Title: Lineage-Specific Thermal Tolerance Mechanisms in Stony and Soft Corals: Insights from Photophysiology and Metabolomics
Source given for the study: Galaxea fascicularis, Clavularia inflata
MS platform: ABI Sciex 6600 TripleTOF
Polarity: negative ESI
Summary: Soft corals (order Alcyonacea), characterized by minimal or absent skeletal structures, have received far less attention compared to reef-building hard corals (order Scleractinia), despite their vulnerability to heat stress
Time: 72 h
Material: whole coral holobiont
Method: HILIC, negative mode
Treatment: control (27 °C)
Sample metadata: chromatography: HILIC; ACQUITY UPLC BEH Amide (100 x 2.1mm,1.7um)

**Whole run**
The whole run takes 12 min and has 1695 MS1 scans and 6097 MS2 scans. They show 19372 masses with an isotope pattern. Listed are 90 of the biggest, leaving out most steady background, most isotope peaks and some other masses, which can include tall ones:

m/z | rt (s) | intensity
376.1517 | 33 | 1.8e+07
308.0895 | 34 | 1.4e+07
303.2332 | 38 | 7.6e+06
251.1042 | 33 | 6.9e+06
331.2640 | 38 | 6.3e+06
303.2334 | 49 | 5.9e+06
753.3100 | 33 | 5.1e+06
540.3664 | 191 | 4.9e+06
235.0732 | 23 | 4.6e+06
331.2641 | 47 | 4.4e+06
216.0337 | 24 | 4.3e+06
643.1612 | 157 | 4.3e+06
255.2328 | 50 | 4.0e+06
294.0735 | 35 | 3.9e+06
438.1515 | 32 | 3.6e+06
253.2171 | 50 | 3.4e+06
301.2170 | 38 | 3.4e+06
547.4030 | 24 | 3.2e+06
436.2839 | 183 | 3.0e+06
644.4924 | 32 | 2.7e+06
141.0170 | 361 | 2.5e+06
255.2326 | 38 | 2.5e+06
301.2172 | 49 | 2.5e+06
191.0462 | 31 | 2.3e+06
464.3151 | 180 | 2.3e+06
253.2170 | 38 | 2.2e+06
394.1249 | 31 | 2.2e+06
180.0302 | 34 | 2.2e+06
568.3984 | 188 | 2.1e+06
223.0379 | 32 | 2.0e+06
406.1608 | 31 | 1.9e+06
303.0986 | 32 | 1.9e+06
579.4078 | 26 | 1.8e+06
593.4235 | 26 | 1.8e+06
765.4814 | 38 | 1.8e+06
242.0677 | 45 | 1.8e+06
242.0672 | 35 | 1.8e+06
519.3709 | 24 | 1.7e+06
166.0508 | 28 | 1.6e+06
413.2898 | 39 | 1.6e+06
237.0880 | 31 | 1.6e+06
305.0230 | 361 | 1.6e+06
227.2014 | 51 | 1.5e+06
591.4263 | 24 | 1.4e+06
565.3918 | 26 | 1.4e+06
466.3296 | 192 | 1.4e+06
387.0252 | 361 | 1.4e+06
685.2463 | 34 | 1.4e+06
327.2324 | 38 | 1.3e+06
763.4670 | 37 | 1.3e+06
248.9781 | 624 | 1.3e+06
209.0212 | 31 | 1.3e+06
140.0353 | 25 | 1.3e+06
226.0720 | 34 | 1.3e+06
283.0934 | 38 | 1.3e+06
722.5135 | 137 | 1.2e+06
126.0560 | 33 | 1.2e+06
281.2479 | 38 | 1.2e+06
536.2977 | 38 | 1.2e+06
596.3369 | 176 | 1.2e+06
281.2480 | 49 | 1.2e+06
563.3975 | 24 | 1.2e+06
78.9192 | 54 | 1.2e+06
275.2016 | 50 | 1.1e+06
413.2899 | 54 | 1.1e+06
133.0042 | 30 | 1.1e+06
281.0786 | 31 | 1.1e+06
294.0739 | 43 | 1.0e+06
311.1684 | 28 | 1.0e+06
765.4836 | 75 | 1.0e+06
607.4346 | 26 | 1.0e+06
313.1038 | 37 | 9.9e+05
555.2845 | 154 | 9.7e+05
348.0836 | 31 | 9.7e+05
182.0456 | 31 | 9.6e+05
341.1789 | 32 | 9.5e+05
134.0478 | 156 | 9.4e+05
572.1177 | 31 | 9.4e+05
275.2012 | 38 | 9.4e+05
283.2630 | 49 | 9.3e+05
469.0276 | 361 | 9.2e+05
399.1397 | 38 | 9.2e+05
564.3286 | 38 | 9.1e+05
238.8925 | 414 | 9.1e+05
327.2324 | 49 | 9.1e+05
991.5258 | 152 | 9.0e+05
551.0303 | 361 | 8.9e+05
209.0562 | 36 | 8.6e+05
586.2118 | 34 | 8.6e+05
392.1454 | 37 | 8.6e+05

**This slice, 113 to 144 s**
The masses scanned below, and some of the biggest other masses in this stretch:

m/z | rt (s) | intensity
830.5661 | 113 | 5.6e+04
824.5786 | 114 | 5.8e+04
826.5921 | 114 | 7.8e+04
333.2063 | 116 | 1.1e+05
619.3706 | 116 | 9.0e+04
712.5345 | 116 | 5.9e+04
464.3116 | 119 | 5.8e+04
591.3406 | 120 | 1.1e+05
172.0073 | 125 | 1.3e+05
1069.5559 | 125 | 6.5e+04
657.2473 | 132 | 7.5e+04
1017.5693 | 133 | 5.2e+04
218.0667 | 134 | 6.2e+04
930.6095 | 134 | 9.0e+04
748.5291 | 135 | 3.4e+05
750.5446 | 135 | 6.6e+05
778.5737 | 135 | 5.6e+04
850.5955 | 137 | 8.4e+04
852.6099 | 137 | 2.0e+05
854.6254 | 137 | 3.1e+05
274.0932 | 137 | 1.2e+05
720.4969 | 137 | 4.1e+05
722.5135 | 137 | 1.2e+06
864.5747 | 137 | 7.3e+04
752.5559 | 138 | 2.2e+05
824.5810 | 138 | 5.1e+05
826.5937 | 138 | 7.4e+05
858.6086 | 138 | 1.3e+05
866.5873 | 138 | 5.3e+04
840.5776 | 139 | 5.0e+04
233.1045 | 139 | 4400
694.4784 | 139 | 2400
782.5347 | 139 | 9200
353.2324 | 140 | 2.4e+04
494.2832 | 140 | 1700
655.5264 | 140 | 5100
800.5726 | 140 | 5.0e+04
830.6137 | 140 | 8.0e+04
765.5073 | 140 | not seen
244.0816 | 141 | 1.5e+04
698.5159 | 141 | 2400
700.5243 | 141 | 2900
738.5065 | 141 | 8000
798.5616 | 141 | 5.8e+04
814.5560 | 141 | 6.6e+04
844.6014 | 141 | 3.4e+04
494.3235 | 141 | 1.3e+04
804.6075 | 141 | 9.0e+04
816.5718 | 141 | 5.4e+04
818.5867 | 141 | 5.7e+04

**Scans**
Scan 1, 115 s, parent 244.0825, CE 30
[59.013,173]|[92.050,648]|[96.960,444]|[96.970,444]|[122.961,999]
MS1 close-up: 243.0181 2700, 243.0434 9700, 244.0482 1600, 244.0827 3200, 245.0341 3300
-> Best ion formula, uncertain: C10H14NO6-. This ion alone may not settle the call. Some main peaks are unassigned, so the spectrum may be mixed.

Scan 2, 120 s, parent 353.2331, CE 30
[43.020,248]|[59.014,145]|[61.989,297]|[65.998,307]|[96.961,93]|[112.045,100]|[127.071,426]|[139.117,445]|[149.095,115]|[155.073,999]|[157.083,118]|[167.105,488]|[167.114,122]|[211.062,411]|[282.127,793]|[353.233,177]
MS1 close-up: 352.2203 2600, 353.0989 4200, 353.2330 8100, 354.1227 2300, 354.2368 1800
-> Best ion formula, uncertain: C20H33O5-. A better scan would help confirm this. Some main peaks are unassigned, so the spectrum may be mixed.

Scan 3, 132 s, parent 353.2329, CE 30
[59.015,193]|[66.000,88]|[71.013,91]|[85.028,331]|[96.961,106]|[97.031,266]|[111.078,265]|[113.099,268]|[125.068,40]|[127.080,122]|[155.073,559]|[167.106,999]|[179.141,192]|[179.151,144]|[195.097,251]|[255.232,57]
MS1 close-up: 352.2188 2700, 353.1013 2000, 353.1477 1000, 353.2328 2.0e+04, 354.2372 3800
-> Likely formula C20H34O5 ([M-H]-, ion C20H33O5-). (p = 0.72).
Peak formulas, by exact mass: 59.015 C2H3O2-; 71.013 C3H3O2-; 85.028 C4H5O2-; 97.031 C5H5O2-; 155.073 C8H11O3-; 167.106 C10H15O2-; 255.232 C16H31O2-

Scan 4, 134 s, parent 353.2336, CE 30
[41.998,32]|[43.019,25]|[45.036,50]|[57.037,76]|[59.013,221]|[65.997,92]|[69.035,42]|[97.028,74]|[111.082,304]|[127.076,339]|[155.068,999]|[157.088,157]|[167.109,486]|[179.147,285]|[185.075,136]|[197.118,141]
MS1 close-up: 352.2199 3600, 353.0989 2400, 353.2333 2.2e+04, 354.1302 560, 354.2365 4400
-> Best ion formula, uncertain: C20H33O5-. (p = 0.64). Class: Fatty Acyls.
Peak formulas, by exact mass: 45.036 C2H5O-; 59.013 C2H3O2-; 69.035 C4H5O-; 97.028 C5H5O2-; 111.082 C7H11O-; 127.076 C7H11O2-; 157.088 C8H13O3-; 167.109 C10H15O2-; 197.118 C11H17O3-

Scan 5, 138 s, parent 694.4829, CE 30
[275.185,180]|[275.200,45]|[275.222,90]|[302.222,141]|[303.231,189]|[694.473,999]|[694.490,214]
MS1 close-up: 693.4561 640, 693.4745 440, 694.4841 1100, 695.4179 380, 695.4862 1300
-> No confident formula. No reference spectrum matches.

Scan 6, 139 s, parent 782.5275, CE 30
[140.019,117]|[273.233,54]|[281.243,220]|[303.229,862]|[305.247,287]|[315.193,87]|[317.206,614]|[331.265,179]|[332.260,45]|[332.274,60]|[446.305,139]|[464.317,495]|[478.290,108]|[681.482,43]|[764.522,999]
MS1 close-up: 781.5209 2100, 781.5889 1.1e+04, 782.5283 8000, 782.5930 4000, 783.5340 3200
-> Best ion formula, uncertain: C43H77NO9P-. This ion alone may not settle the call. (p = 0.84).
Peak formulas, by exact mass: 140.019 C2H6NO6-; 305.247 C20H33O2-; 331.265 C22H35O2-; 332.260 C21H34NO2-; 446.305 C23H45NO5P-; 478.290 C23H45NO7P-; 681.482 C39H70O7P-; 764.522 C43H75NO8P-

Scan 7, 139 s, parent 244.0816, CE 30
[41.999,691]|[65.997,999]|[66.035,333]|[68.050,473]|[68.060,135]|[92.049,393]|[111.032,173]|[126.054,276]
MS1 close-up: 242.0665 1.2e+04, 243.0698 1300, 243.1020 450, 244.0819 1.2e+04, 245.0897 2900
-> Precursor loses C6H8O6 to 68.050. Ranked ion formulas (unconfirmed): C10H14NO6-, score 0.85. The first would be C10H15NO6 as [M-H]-. Assuming C10H14NO6-: fragments: 92.049 C6H6N-, 68.050 C4H6N-, 66.035 C4H4N-, 41.999 CNO-. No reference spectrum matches.

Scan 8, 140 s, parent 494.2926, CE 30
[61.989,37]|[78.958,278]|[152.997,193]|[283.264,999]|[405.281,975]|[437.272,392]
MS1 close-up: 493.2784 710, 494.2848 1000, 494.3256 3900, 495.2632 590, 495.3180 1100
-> Ranked ion formulas (unconfirmed): C23H45NO8P-, score 0.11. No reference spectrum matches.

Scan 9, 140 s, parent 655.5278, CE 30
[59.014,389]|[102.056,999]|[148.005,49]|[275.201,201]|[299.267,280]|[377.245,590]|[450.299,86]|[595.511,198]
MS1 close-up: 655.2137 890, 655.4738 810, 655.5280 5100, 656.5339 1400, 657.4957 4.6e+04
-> Precursor loses C2H4O2 to 595.511. Fragments with one fitting formula: 102.056 C4H8NO2-, 59.014 C2H3O2-. Ranked ion formulas (unconfirmed): C37H71N2O7-, score 0.15. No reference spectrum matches.

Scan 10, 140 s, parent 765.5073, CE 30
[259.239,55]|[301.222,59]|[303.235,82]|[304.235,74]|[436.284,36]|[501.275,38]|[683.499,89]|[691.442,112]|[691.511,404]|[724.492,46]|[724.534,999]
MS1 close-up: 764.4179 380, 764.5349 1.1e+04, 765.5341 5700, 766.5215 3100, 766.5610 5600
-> Best ion formula, uncertain: C43H74O9P-.

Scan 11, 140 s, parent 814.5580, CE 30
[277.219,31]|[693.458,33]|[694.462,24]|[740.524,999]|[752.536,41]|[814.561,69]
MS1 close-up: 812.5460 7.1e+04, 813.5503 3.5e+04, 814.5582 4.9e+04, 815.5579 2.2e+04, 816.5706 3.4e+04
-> Likely formula C42H78NO8P ([M+CH3COO]-, ion C44H81NO10P-). (p = 0.76) Class: Glycerophospholipids.

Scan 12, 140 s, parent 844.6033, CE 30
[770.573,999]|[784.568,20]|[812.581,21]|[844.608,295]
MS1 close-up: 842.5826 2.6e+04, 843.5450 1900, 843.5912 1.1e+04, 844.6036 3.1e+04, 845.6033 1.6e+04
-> Likely the lipid PC 36:2 (C44H84NO8P, [M+CH3COO]-). (p = 0.88)

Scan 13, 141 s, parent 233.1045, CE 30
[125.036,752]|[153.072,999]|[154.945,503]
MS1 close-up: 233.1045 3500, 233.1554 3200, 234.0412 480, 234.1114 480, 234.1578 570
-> Best ion formula, uncertain: C11H13N4O2-. The spectrum may be mixed.

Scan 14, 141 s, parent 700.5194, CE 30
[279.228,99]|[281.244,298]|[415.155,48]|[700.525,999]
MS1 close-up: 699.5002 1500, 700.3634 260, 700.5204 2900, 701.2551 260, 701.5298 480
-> Best ion formula, uncertain: C39H75NO7P-. A better scan would help confirm this.

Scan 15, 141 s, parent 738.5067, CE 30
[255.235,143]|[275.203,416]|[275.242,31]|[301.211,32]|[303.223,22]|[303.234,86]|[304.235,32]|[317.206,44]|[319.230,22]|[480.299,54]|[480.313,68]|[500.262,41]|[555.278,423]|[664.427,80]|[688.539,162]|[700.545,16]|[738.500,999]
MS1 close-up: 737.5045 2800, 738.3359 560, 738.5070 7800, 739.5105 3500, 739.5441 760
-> The ion is C41H73NO8P-. (p = 0.98). Class: Glycerophospholipids. A better scan would help confirm this.
Peak formulas, by exact mass: 255.235 C16H31O2-; 275.203 C18H27O2-; 303.234 C20H31O2-; 319.230 C20H31O3-; 480.313 C23H47NO7P-; 664.427 C37H63NO7P-; 738.500 C41H73NO8P- (precursor)

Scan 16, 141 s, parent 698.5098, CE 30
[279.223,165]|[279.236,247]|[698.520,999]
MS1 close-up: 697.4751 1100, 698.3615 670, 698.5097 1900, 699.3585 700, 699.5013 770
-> Likely the lipid PE O-34:3 (C39H74NO7P, [M-H]-). A better scan would help confirm this. (p = 0.76).
Peak formulas, by exact mass: 279.236 C18H31O2-; 698.520 C39H73NO7P- (precursor)

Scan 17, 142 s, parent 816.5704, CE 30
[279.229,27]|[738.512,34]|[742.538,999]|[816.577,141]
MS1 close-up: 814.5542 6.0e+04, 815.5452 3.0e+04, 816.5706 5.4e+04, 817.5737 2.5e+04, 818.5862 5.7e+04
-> Lipid PC 34:2 (C42H80NO8P, [M+CH3COO]-); chains and positions are not fixed. (p = 0.95).
Peak formulas, by exact mass: 742.538 C41H77NO8P-; 816.577 C44H83NO10P- (precursor)

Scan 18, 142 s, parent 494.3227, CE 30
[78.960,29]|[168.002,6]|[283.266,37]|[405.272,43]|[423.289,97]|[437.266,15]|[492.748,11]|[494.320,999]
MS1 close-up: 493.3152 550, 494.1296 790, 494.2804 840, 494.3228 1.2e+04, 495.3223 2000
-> Ranked ion formulas (unconfirmed): C24H49NO7P-, score 0.76. The first would be C24H50NO7P as [M-H]-. Assuming C24H49NO7P-: fragments: 437.266 C21H42O7P-, 423.289 C21H44O6P-, 283.266 C18H35O2-, 78.960 O3P-. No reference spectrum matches.

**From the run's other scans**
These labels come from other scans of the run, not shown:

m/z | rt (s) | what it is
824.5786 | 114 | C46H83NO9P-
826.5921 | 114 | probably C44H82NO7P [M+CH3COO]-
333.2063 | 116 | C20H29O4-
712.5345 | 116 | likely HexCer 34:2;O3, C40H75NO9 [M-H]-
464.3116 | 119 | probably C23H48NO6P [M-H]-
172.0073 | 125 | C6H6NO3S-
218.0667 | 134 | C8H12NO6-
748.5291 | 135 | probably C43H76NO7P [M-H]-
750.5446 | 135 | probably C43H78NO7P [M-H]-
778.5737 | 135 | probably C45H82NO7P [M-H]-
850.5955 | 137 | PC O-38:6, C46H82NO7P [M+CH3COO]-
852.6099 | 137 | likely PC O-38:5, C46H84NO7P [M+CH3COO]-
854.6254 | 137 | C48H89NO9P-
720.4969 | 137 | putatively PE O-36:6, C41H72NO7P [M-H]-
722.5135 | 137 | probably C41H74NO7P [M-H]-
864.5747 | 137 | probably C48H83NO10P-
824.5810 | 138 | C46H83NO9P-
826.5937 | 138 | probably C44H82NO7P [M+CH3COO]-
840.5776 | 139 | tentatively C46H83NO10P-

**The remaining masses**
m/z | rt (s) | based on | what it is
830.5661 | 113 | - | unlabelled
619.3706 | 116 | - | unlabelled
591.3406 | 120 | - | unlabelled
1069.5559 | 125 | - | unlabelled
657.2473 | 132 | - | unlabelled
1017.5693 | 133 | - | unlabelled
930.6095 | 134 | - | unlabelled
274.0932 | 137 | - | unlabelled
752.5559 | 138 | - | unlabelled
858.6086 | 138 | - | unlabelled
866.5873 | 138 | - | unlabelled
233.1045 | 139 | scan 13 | tentatively C11H13N4O2- (the spectrum may be mixed)
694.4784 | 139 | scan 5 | unlabelled
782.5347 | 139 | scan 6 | tentatively C43H77NO9P-
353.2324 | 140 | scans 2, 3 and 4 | probably C20H34O5 [M-H]-
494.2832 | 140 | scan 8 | unlabelled
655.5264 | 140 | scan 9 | unlabelled
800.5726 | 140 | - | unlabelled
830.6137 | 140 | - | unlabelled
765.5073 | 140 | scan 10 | tentatively C43H74O9P- (not in the survey scan, so doubtful)
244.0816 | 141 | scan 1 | tentatively C10H14NO6- (the spectrum may be mixed)
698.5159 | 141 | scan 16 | likely PE O-34:3, C39H74NO7P [M-H]-
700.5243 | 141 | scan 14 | tentatively C39H75NO7P-
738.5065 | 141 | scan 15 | probably C41H73NO8P-
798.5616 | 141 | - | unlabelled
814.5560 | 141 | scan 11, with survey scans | probably an isotope peak of 812.5458, and not the ion that its scan alone suggests
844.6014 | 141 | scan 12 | likely PC 36:2, C44H84NO8P [M+CH3COO]-
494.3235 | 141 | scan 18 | unlabelled
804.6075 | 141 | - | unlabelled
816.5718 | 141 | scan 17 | PC 34:2, C42H80NO8P [M+CH3COO]-
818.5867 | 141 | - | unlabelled